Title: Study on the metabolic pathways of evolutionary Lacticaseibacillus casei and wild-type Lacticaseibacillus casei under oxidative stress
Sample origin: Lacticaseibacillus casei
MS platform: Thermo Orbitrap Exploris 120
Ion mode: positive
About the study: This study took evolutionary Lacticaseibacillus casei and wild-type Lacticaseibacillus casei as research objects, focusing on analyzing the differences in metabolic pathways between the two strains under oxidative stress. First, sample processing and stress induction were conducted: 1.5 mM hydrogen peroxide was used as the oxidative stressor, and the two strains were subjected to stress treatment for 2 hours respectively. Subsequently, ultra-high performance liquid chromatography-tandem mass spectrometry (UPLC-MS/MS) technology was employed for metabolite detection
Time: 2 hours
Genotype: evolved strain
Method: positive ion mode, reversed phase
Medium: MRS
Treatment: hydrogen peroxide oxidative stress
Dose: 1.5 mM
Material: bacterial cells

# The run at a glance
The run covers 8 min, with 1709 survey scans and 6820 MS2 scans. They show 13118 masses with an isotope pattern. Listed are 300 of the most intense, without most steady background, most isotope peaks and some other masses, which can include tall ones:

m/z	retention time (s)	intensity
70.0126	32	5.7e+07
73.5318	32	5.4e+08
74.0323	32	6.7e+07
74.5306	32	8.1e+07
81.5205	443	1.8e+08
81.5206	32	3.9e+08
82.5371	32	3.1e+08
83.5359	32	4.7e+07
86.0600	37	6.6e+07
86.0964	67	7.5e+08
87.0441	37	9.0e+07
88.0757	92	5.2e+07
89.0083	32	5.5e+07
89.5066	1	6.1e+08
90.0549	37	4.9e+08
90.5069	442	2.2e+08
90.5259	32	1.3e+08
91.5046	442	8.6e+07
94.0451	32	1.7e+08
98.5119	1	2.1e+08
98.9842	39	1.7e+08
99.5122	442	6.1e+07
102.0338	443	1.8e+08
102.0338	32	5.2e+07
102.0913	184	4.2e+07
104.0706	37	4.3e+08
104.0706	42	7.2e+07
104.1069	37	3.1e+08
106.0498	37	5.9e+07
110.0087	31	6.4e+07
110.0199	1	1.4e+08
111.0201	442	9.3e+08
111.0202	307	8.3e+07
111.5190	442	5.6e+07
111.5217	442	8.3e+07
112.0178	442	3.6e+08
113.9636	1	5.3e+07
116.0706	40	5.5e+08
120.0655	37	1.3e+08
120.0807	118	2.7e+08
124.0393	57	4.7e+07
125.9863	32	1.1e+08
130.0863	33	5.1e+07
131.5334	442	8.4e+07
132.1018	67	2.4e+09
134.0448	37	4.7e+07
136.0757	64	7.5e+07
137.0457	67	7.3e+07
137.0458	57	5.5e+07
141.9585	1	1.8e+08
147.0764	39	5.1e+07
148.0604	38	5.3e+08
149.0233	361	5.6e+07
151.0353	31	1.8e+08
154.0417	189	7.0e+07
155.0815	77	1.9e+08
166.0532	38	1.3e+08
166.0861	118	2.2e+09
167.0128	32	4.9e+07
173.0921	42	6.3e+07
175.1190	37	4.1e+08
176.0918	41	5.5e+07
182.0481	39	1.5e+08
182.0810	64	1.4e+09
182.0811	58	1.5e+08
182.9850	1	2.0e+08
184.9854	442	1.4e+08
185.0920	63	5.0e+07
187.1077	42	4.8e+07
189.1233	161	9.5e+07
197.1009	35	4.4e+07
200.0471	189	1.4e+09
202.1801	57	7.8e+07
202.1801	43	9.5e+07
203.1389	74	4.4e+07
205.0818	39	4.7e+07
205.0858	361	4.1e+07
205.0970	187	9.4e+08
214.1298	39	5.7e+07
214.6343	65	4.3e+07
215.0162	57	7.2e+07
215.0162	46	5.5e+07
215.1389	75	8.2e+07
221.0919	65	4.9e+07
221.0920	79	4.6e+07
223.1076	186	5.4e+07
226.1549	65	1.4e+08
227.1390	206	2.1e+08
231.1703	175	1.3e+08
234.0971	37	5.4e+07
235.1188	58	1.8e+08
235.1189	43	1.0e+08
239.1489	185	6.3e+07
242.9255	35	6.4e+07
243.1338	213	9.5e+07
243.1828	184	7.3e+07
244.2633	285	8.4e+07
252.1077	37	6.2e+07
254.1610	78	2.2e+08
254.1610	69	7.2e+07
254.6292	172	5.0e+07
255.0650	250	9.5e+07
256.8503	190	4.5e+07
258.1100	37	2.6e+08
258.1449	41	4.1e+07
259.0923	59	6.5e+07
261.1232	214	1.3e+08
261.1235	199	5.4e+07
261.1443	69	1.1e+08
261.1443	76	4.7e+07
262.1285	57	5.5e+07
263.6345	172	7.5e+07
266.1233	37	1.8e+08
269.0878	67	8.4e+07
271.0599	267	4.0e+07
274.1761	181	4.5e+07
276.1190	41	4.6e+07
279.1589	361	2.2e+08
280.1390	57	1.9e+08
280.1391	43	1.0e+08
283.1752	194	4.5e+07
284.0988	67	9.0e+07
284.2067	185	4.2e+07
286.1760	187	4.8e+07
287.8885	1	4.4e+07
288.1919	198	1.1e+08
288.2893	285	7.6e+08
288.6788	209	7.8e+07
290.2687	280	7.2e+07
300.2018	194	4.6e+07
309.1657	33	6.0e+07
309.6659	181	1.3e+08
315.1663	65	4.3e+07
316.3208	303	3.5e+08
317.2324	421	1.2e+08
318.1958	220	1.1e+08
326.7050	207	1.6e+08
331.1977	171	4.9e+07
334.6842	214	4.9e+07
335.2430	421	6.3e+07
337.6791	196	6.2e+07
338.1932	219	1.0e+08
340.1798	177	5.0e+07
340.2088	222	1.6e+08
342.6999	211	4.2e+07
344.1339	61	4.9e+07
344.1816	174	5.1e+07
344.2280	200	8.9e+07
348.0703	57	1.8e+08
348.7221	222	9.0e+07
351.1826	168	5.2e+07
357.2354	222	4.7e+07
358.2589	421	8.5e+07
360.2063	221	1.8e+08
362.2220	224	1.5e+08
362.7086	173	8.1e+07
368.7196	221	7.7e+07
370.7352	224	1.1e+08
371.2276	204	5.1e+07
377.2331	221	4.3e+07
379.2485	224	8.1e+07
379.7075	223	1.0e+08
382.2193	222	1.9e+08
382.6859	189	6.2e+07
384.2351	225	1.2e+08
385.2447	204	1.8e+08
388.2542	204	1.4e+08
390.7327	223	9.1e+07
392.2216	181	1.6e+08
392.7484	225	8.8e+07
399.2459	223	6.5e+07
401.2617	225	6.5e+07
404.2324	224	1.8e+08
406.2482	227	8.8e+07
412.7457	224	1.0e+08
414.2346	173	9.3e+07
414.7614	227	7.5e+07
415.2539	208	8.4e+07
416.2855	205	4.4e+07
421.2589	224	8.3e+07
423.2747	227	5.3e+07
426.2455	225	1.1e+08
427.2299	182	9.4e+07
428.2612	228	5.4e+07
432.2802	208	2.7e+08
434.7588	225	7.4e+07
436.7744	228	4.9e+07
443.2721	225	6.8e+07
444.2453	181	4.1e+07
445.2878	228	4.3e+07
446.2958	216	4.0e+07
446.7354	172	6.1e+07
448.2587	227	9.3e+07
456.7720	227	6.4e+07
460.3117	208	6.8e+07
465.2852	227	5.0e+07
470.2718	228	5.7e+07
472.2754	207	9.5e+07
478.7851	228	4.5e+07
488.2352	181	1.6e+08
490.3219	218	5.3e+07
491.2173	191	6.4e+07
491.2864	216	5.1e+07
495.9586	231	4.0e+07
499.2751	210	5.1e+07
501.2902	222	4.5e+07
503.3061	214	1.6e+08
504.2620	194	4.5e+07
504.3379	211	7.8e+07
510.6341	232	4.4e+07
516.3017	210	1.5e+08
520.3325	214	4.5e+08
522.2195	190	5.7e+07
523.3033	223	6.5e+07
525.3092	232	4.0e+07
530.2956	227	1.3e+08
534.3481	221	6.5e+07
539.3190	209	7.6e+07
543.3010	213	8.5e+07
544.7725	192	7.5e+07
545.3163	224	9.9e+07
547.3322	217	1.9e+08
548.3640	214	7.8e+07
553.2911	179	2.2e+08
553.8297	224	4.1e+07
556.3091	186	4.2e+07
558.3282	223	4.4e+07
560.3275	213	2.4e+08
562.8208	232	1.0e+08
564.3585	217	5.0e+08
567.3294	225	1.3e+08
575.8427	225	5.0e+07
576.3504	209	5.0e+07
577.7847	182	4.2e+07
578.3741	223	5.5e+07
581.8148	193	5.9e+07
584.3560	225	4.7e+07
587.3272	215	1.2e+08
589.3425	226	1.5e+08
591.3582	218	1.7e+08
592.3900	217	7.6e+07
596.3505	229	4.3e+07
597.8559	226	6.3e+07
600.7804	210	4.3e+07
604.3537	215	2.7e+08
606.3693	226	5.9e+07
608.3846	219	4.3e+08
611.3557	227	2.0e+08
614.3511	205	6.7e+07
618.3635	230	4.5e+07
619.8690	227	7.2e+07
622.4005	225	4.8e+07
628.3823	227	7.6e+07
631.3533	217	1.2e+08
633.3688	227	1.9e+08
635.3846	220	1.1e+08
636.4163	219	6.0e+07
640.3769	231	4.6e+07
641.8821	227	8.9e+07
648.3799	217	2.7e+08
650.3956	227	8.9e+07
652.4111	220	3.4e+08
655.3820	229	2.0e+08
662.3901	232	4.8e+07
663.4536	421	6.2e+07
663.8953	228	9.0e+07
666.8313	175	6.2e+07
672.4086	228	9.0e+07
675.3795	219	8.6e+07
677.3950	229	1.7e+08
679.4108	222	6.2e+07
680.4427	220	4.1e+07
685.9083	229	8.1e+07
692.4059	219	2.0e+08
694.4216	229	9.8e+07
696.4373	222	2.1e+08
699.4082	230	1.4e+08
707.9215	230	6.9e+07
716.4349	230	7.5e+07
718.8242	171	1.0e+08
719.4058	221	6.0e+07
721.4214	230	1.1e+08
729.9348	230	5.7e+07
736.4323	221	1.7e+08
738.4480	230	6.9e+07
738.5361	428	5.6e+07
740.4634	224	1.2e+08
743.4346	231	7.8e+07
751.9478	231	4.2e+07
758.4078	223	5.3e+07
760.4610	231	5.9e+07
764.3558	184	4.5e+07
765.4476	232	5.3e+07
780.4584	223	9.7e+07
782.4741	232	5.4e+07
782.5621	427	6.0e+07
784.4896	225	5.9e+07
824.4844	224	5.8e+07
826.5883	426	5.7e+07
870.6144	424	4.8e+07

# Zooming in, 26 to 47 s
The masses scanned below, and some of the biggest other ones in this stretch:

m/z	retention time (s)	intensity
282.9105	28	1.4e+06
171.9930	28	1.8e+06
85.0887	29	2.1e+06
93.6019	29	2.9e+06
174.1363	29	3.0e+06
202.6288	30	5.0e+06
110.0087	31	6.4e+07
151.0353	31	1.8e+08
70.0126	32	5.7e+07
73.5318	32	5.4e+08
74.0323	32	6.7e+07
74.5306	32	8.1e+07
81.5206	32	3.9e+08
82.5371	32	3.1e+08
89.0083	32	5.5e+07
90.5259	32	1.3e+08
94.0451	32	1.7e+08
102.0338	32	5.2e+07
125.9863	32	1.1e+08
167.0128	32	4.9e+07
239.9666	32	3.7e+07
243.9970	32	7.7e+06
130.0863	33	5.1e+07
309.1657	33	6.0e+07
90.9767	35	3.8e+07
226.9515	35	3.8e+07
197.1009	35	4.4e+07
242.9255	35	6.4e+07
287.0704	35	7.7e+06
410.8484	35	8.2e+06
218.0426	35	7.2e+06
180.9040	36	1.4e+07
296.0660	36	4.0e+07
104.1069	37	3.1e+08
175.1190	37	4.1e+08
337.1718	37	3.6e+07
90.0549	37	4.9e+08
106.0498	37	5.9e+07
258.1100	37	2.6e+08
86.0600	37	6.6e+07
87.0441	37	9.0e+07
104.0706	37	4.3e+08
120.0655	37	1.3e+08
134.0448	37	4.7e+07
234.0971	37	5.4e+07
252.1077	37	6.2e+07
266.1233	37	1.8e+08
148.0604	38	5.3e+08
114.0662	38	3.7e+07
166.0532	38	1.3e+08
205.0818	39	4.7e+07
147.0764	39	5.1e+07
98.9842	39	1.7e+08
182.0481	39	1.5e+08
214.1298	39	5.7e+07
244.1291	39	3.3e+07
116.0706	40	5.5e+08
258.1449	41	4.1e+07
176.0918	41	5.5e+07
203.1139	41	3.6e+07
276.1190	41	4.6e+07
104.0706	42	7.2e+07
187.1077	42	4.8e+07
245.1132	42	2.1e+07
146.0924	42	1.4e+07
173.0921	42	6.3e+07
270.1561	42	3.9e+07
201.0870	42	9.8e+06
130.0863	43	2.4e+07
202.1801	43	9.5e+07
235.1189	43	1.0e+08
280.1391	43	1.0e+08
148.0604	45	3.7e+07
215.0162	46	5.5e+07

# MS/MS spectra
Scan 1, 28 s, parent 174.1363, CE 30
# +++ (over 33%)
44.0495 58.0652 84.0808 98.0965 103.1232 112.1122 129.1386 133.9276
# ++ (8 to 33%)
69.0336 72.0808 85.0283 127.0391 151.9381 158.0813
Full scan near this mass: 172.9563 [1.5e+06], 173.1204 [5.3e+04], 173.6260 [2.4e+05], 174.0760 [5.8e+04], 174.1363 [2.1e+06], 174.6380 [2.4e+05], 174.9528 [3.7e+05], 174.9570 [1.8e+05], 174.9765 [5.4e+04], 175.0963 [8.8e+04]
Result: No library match. Formula: undetermined. By mass alone: 129.1386 C7H17N2+, 112.1122 C7H14N+, 103.1232 C5H15N2+, 98.0965 C6H12N+.

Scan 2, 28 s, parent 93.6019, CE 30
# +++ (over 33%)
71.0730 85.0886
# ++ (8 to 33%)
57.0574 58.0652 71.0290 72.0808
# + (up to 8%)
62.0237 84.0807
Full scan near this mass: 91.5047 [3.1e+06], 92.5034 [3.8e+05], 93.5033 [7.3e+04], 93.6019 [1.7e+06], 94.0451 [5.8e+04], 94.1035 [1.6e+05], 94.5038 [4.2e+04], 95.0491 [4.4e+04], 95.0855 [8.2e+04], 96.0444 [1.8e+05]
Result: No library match. Formula: undetermined.

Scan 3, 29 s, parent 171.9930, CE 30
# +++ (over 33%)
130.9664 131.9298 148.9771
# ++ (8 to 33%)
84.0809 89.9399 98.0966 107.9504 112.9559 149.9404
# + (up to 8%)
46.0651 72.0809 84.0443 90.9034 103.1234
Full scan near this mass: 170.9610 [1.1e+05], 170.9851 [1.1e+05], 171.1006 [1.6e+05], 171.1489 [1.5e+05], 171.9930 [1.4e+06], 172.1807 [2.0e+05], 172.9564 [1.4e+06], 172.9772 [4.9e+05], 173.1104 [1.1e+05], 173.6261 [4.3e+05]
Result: Likely inorganic or metal-containing ion. Estimated probability 0.80.

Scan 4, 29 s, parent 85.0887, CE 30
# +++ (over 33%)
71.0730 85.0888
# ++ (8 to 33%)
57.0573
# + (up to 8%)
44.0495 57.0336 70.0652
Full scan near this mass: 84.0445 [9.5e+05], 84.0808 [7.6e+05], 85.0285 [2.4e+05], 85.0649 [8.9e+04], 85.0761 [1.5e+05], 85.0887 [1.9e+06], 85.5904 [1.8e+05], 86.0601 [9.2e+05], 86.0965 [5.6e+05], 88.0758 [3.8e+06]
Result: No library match. Formula: undetermined. Losses from the precursor: C2H4 to 57.0573. By mass alone: 70.0652 C4H8N+.

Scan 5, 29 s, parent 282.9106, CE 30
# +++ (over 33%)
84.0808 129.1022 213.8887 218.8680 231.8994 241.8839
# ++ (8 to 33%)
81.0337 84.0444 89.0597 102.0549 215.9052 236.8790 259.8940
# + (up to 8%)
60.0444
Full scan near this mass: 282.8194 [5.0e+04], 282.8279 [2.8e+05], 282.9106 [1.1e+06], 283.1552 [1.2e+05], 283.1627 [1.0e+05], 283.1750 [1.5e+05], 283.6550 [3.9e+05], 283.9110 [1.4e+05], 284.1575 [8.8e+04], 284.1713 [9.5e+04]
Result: Likely inorganic or metal-containing ion. A better scan would help confirm this. Estimated probability 0.78. The spectrum may be mixed.

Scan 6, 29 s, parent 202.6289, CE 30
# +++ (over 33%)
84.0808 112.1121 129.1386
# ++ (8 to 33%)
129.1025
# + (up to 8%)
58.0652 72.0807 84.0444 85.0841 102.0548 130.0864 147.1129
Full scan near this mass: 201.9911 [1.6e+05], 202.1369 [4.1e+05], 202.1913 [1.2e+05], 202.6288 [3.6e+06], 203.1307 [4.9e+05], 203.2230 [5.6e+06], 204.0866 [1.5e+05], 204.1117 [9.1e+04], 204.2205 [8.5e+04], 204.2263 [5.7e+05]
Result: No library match. Formula: undetermined. The spectrum may be mixed.

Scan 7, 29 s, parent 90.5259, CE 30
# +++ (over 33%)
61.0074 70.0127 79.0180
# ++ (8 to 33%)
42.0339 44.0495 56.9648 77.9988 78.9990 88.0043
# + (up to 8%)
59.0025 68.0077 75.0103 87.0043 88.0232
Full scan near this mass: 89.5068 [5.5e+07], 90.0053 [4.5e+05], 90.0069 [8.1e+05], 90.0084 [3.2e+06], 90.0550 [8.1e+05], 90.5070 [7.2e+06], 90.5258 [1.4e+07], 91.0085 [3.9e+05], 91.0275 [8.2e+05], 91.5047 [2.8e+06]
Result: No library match. Formula: undetermined. The spectrum may be mixed.

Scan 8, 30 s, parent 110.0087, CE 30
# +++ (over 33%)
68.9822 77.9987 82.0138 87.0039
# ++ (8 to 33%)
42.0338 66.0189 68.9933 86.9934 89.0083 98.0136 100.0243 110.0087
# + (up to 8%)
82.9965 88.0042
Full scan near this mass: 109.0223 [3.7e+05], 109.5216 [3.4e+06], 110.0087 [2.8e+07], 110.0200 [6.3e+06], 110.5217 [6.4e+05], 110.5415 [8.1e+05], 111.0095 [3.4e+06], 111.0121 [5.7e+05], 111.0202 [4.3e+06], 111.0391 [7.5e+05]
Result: Reads as magnesium adduct ion (MgC3H4NO2+). Estimated probability 0.86.

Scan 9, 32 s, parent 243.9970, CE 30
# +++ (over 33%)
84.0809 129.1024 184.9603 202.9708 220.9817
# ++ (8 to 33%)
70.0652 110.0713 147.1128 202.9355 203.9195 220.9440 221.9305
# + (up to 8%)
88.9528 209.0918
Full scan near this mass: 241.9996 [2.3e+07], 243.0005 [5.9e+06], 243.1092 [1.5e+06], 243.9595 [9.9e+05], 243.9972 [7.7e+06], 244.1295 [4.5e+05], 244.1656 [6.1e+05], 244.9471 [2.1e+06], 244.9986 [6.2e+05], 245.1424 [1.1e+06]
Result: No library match. Formula: undetermined.

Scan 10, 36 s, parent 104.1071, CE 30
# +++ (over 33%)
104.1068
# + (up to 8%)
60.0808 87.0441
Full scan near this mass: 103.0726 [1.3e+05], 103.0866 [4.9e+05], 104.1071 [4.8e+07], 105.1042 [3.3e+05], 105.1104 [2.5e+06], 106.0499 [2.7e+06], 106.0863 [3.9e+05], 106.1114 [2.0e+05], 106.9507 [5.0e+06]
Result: Best ion formula, uncertain: C5H14NO+. Estimated probability 0.86. Class: Organonitrogen compounds. May be an in-source fragment.
Fragment ions: 104.1068: C5H14NO+ precursor; 60.0808: C3H10N+ (C2H4O lost)

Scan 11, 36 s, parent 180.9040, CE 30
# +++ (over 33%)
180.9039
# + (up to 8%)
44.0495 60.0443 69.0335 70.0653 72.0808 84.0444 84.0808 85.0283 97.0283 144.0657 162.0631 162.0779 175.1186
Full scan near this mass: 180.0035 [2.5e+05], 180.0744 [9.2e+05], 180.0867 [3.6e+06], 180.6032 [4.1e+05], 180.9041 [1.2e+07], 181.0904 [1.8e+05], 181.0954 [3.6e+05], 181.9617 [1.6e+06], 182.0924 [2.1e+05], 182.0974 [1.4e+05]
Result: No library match. Formula: undetermined.

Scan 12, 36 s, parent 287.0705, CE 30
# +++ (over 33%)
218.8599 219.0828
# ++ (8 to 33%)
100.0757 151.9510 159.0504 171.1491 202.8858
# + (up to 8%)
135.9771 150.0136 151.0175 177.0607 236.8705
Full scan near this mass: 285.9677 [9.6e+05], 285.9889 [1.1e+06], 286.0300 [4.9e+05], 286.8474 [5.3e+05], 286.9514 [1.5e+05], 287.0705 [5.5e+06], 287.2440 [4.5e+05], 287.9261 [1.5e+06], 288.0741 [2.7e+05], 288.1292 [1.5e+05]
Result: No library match. Formula: undetermined. By mass alone: 100.0757 C5H10NO+.

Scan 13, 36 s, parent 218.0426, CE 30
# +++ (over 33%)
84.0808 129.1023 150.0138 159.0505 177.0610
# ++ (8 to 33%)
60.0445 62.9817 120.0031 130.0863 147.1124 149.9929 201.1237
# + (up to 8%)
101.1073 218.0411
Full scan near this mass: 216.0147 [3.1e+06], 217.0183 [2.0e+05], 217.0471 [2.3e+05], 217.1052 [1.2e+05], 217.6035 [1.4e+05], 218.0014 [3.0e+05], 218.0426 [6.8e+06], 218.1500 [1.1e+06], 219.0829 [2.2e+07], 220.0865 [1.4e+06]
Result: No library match. Formula: undetermined. By mass alone: 60.0445 C2H6NO+.

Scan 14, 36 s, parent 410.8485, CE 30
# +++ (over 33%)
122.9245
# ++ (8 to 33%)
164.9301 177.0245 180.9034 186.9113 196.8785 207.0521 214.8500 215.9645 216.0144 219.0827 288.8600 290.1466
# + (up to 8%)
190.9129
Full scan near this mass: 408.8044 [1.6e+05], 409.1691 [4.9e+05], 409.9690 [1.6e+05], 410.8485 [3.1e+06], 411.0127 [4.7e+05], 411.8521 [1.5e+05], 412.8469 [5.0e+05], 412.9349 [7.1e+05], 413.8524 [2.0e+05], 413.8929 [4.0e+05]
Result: Likely inorganic or metal-containing ion. A better scan would help confirm this. Estimated probability 0.78.

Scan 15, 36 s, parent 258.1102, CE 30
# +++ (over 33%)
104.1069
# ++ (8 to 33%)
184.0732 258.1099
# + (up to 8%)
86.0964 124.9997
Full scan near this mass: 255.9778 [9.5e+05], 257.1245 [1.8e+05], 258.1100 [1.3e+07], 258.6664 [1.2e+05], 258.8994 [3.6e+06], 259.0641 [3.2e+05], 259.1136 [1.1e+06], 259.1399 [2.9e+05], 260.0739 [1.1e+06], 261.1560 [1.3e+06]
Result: Putatively Glycero-3-phosphocholine (C8H20NO6P, [M+H]+): C[N+](C)(C)CCOP(=O)([O-])OCC(O)CO.
Fragment ions: 258.1099: C8H21NO6P+ precursor; 184.0732: C5H15NO4P+ (C3H6O2 lost); 124.9997: C2H6O4P+; 104.1069: C5H14NO+; 86.0964: C5H12N+

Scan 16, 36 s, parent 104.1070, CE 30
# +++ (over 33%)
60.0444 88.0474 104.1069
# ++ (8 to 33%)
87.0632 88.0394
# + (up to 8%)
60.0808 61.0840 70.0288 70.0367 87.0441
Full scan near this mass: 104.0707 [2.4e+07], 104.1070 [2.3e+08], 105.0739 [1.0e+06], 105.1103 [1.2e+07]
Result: Appears at about the same time as scan 15, which has this ion among its fragments, so it may be a piece broken off in the ion source. Going by this scan only: Best ion formula, uncertain: C5H14NO+. May be an in-source fragment. Estimated probability 0.82.
Fragment ions: 104.1069: C5H14NO+ precursor; 60.0808: C3H10N+ (C2H4O lost); 60.0444: C2H6NO+ (C3H8 lost)

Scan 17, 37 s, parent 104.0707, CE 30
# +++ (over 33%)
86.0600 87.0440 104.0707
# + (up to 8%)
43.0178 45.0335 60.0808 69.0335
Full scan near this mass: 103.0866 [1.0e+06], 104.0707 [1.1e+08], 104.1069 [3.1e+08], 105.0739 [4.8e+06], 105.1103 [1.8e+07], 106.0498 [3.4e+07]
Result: Likely gamma-Aminobutyric acid, NCCCC(=O)O (C4H9NO2, [M+H]+). Estimated probability 0.74. The spectrum may be mixed.
Ranked candidates for C4H9NO2 [M+H]+: 0.74 gamma-Aminobutyric acid, NCCCC(=O)O; 0.26 something else
Fragment ions: 104.0707: C4H10NO2+ precursor; 87.0440: C4H7O2+ (NH3 lost); 86.0600: C4H8NO+ (H2O lost); 69.0335: C4H5O+ (H2O + NH3 lost); 60.0808: C3H10N+ (CO2 lost)

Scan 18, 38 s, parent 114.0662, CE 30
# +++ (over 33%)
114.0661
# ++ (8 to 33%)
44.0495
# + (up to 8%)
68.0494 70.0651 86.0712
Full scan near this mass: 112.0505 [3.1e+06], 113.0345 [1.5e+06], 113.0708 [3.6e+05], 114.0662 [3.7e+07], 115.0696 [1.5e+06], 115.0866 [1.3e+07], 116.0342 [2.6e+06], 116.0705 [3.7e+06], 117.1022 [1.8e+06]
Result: Ion C4H8N3O+, likely [M+H]+ of C4H7N3O; structure open. Estimated probability 0.88.
Ranked candidates for C4H7N3O [M+H]+: 0.19 Creatinine, Cn1cc(O)nc1N; 0.81 something else
Fragment ions: 114.0661: C4H8N3O+ precursor; 86.0712: C3H8N3+ (CO lost); 44.0495: C2H6N+ (C2H2N2O lost)

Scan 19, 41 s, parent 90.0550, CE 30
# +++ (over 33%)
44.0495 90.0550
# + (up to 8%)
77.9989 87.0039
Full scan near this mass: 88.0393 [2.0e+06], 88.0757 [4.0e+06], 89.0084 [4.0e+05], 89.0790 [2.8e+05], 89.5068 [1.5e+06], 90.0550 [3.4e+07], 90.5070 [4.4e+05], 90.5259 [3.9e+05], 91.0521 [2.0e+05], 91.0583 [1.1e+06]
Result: Ion C3H8NO2+, likely [M+H]+ of C3H7NO2; structure open. Estimated probability 1.00. Class: Carboxylic acids and derivatives.
Ranked candidates for C3H7NO2 [M+H]+: 0.14 Alanine, CC(N)C(=O)O; 0.12 Sarcosine, CNCC(=O)O; 0.74 something else
Fragment ions: 90.0550: C3H8NO2+ precursor; 44.0495: C2H6N+ (CH2O2 lost)

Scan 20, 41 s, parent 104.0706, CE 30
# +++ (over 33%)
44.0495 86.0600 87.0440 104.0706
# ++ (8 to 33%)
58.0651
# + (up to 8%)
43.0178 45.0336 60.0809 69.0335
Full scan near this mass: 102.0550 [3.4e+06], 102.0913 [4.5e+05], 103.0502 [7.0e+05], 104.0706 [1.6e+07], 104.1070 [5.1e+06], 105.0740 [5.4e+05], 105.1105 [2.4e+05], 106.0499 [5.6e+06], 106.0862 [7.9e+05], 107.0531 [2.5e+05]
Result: Ion formula C4H10NO2+; adduct and structure open. Estimated probability 1.00.
Fragment ions: 104.0706: C4H10NO2+ precursor; 87.0440: C4H7O2+ (NH3 lost); 86.0600: C4H8NO+ (H2O lost); 69.0335: C4H5O+ (H2O + NH3 lost); 58.0651: C3H8N+ (CH2O2 lost); 44.0495: C2H6N+ (C2H4O2 lost)

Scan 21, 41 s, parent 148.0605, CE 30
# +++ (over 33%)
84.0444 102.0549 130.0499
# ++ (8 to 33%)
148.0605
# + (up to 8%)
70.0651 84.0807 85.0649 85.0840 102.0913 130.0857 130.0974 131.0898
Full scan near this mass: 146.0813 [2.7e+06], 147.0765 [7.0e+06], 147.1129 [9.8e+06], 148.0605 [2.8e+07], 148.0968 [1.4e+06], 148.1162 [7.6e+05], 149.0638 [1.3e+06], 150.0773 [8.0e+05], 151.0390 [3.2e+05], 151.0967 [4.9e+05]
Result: glutamic acid, C5H9NO4, [M+H]+, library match (level 2). SMILES O=C(O)C(N)CCC(=O)O.
Fragment ions: 148.0605: C5H10NO4+ precursor; 130.0499: C5H8NO3+ (H2O lost); 102.0549: C4H8NO2+ (CH2O2 lost); 84.0444: C4H6NO+ (CH2O2 + H2O lost)

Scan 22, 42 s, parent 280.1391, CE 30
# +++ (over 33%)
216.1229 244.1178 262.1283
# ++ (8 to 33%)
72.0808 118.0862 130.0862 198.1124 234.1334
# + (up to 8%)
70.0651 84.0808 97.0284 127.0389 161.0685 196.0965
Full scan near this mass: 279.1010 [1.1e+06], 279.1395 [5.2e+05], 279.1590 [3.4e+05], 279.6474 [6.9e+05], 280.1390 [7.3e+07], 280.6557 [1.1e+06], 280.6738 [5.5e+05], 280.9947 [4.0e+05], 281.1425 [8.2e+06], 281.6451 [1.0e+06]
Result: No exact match. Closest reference: a known compound, CC(C)CC(NC(C=O)C(O)C(O)C(O)CO)C(=O)O ([M+H]+ 294.1547), shifted by -14.0157 (-CH2). That gives C11H21NO7 ([M+H]+). Suggests one CH2 fewer (demethylated form or lower homolog). The formula is firmer than the structure.
Fragment ions: 262.1283: C11H20NO6+ (H2O lost); 244.1178: C11H18NO5+ (2 H2O lost); 234.1334: C10H20NO5+ (CH2O2 lost); 216.1229: C10H18NO4+ (CH2O2 + H2O lost); 198.1124: C10H16NO3+; 196.0965: C10H14NO3+; 127.0389: C6H7O3+; 118.0862: C5H12NO2+; 97.0284: C5H5O2+; 72.0808: C4H10N+

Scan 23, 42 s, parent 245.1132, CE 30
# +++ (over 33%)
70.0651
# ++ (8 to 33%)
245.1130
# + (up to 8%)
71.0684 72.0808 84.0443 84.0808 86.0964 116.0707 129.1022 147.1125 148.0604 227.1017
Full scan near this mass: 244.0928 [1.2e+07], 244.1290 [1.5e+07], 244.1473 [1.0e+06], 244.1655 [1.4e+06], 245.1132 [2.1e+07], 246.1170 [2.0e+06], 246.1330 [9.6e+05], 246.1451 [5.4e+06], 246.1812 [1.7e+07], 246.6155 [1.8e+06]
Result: [M+H]+ of C10H16N2O5; a weak lead is Prolylglutamic acid, O=C(O)CCC(NC(=O)C1CCCN1)C(=O)O or something close to it. Estimated probability 0.63. Class: Carboxylic acids and derivatives.
Fragment ions: 245.1130: C10H17N2O5+ precursor; 129.1022: C6H13N2O+; 86.0964: C5H12N+; 84.0808: C5H10N+; 72.0808: C4H10N+; 70.0651: C4H8N+

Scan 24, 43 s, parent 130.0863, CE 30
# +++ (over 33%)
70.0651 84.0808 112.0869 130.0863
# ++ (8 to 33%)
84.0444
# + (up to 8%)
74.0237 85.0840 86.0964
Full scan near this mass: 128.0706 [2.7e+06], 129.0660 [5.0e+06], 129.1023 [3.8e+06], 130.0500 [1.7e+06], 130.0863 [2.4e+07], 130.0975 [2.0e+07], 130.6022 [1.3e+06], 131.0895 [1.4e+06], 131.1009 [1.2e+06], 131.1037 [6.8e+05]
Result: Appears at about the same time as scan 22, which has this ion among its fragments, so it may be a piece broken off in the ion source. Going by this scan only: Ion formula C6H12NO2+; adduct and structure open. May be an in-source fragment. Estimated probability 1.00.
Fragment ions: 130.0863: C6H12NO2+ precursor; 84.0808: C5H10N+ (CH2O2 lost); 84.0444: C4H6NO+ (C2H6O lost); 74.0237: C2H4NO2+ (C4H8 lost); 70.0651: C4H8N+ (C2H4O2 lost)

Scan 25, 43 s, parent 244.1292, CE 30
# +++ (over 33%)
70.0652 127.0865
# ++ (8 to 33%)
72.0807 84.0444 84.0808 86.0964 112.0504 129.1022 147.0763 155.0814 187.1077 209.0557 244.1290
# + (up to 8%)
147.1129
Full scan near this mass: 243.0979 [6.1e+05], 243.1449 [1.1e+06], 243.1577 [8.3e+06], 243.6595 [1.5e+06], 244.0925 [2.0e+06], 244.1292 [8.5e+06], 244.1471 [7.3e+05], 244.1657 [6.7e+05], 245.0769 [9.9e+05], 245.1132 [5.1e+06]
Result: Ion formula C10H18N3O4+; adduct and structure open. Estimated probability 1.00.
Fragment ions: 244.1290: C10H18N3O4+ precursor; 187.1077: C8H15N2O3+ (C2H3NO lost); 155.0814: C7H11N2O2+ (C3H7NO2 lost); 147.1129: C6H15N2O2+ (C4H3NO2 lost); 147.0763: C5H11N2O3+ (C5H7NO lost); 129.1022: C6H13N2O+; 127.0865: C6H11N2O+; 112.0504: C4H6N3O+; 86.0964: C5H12N+; 84.0808: C5H10N+; 84.0444: C4H6NO+; 72.0807: C4H10N+; 70.0652: C4H8N+

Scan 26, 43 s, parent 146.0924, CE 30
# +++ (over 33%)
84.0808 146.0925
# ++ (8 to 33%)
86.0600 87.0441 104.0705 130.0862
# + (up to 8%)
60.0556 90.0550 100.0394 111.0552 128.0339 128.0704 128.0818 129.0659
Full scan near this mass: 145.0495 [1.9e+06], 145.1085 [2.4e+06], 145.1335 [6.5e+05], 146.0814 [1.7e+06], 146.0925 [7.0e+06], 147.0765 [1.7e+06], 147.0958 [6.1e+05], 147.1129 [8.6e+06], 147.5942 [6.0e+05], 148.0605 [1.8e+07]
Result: Ion C5H12N3O2+, likely [M+H]+ of C5H11N3O2; structure open. Estimated probability 0.97.
Ranked candidates for C5H11N3O2 [M+H]+: 0.45 4-guanidinobutanoic acid, NC(N)=NCCCC(=O)O; 0.17 4-(hydrazinylmethylideneamino)butanoic acid, NN=CNCCCC(=O)O; 0.38 something else
Fragment ions: 146.0925: C5H12N3O2+ precursor; 129.0659: C5H9N2O2+ (NH3 lost); 128.0818: C5H10N3O+ (H2O lost); 111.0552: C5H7N2O+ (H2O + NH3 lost); 104.0705: C4H10NO2+ (CH2N2 lost); 100.0394: C4H6NO2+ (CH6N2 lost); 90.0550: C3H8NO2+ (C2H4N2 lost); 87.0441: C4H7O2+ (CH5N3 lost); 86.0600: C4H8NO+ (CH4N2O lost)

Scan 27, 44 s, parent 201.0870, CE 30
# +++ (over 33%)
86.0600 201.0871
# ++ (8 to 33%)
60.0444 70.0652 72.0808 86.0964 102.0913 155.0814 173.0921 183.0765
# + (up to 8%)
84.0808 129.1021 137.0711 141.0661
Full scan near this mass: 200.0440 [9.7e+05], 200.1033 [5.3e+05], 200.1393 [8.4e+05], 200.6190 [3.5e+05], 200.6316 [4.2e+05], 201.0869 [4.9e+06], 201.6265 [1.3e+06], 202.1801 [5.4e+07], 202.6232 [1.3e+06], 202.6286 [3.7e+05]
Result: Ion C8H13N2O4+, likely [M+H]+ of C8H12N2O4; structure open. Estimated probability 0.85.
Ranked candidates: 0.27 O=C1C(CO)N=C(O)C2CC(O)CN12 as [M+H]+; 0.04 1-acetyl-3-(hydroxymethyl)-6-methylpiperazine-2,5-dione, CC(=O)N1C(=O)C(CO)NC(=O)C1C as [M+H]+; 0.04 Serinyl-Hydroxyproline, NC(CO)C(=O)N1CC(O)CC1C(=O)O as [M+H-H2O]+; 0.03 Hydroxyprolyl-Serine, O=C(O)C(CO)NC(=O)C1CC(O)CN1 as [M+H-H2O]+; 0.62 something else
Fragment ions: 201.0871: C8H13N2O4+ precursor; 183.0765: C8H11N2O3+ (H2O lost); 173.0921: C7H13N2O3+ (CO lost); 155.0814: C7H11N2O2+ (CH2O2 lost); 141.0661: C6H9N2O2+ (C2H4O2 lost); 137.0711: C7H9N2O+ (CH2O2 + H2O lost); 129.1021: C6H13N2O+ (C2O3 lost); 102.0913: C5H12NO+ (C3HNO3 lost); 86.0964: C5H12N+; 86.0600: C4H8NO+; 84.0808: C5H10N+; 72.0808: C4H10N+; 70.0652: C4H8N+; 60.0444: C2H6NO+

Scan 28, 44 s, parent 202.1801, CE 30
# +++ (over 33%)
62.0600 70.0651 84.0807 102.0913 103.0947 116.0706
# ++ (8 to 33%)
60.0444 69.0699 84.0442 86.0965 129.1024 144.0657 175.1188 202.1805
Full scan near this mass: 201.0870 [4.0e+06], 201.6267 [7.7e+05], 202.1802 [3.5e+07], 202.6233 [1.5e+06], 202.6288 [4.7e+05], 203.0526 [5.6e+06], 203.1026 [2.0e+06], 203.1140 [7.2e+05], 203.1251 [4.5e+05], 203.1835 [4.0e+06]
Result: Ion formula C11H24NO2+; adduct and structure open. Estimated probability 0.99.
Fragment ions: 202.1805: C11H24NO2+ precursor; 116.0706: C5H10NO2+ (C6H14 lost); 102.0913: C5H12NO+; 86.0965: C5H12N+; 84.0807: C5H10N+; 84.0442: C4H6NO+; 70.0651: C4H8N+; 69.0699: C5H9+; 62.0600: C2H8NO+; 60.0444: C2H6NO+

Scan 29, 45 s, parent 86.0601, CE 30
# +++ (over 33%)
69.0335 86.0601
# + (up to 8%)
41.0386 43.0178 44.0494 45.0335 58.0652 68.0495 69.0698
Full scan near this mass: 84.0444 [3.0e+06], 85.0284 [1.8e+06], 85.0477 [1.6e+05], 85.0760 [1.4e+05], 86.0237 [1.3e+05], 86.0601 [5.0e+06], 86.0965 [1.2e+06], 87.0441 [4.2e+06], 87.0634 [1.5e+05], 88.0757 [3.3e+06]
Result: Elutes with scan 17, and the two masses fit one molecule, C4H9NO2, as [M+H]+ there and [M+H-H2O]+ here. So this ion is probably C4H8NO+.
Fragment ions: 86.0601: C4H8NO+ precursor; 69.0335: C4H5O+ (NH3 lost); 68.0495: C4H6N+ (H2O lost); 58.0652: C3H8N+ (CO lost)

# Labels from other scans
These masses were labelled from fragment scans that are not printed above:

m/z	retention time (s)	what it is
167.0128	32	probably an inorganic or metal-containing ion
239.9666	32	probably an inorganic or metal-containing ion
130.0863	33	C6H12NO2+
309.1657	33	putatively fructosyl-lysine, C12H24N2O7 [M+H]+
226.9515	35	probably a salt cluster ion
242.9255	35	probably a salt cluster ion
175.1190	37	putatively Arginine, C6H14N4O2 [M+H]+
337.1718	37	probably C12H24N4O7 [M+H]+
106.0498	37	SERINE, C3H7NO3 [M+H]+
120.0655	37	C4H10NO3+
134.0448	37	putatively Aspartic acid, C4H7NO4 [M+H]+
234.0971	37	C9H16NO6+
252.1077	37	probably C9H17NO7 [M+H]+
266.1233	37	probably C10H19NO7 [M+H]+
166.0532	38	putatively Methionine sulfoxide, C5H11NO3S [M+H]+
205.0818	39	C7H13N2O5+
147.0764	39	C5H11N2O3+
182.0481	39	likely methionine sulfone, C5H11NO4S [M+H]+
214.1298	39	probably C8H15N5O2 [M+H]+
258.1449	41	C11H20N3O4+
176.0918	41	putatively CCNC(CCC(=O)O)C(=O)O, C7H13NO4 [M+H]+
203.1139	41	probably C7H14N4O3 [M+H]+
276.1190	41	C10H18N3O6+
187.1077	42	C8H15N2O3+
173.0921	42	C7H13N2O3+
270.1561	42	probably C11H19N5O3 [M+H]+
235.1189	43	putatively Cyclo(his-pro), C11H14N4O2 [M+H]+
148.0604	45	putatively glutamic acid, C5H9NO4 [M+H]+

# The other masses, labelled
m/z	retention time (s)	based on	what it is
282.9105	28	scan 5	probably an inorganic or metal-containing ion
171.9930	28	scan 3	probably an inorganic or metal-containing ion
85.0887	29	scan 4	no label
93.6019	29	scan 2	no label
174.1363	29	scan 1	no label
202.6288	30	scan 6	no label
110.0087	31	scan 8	probably a magnesium adduct ion
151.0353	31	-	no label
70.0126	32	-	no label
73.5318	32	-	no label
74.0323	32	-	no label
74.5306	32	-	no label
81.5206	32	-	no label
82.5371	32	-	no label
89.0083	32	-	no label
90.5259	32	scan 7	no label
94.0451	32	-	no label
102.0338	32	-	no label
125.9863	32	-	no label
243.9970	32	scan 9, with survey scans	probably an isotope peak of 241.9996
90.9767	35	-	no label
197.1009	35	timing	probably [M+Na]+ of the molecule that gives 175.1190 (putatively Arginine)
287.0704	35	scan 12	no label
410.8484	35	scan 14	probably an inorganic or metal-containing ion
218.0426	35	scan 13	no label
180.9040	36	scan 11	no label
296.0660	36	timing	probably [M+K]+ of the molecule that gives 258.1100 (putatively Glycero-3-phosphocholine)
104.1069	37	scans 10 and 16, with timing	C5H14NO+, probably an in-source fragment of the molecule that gives 258.1100 (putatively Glycero-3-phosphocholine)
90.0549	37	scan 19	probably C3H7NO2 [M+H]+
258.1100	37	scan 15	putatively Glycero-3-phosphocholine, C8H20NO6P [M+H]+
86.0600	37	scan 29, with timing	probably [M+H-H2O]+ of the molecule that gives 104.0706 (likely gamma-Aminobutyric acid)
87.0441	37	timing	probably [M+H-NH3]+ of the molecule that gives 104.0706 (likely gamma-Aminobutyric acid)
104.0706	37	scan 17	likely gamma-Aminobutyric acid, C4H9NO2 [M+H]+ (the spectrum may be mixed)
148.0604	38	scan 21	putatively glutamic acid, C5H9NO4 [M+H]+
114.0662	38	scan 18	probably C4H7N3O [M+H]+
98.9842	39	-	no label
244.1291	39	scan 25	C10H18N3O4+
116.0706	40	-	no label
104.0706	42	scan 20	C4H10NO2+
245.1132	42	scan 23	tentatively Prolylglutamic acid or an isomer, C10H16N2O5 [M+H]+
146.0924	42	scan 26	probably C5H11N3O2 [M+H]+
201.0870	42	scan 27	probably C8H12N2O4 [M+H]+
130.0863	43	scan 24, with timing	C6H12NO2+, probably an in-source fragment of the molecule that gives 280.1391 (C11H21NO7)
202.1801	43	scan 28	C11H24NO2+
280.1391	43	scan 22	probably C11H21NO7 [M+H]+
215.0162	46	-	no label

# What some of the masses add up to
- At 37 s, 2 masses probably come from one molecule, putatively Arginine (C6H14N4O2): 175.1190 [M+H]+ and 197.1009 [M+Na]+.
- At 37 s, 3 masses probably come from one molecule, putatively Glycero-3-phosphocholine (C8H20NO6P): 258.1100 [M+H]+, 296.0660 [M+K]+ and 104.1069 fragment.
- At 37 s, 3 masses probably come from one molecule, likely gamma-Aminobutyric acid (C4H9NO2): 104.0706 [M+H]+, 86.0600 [M+H-H2O]+ and 87.0441 [M+H-NH3]+.
- At 43 s, 2 masses probably come from one molecule, C11H21NO7: 280.1391 [M+H]+ and 130.0863 fragment.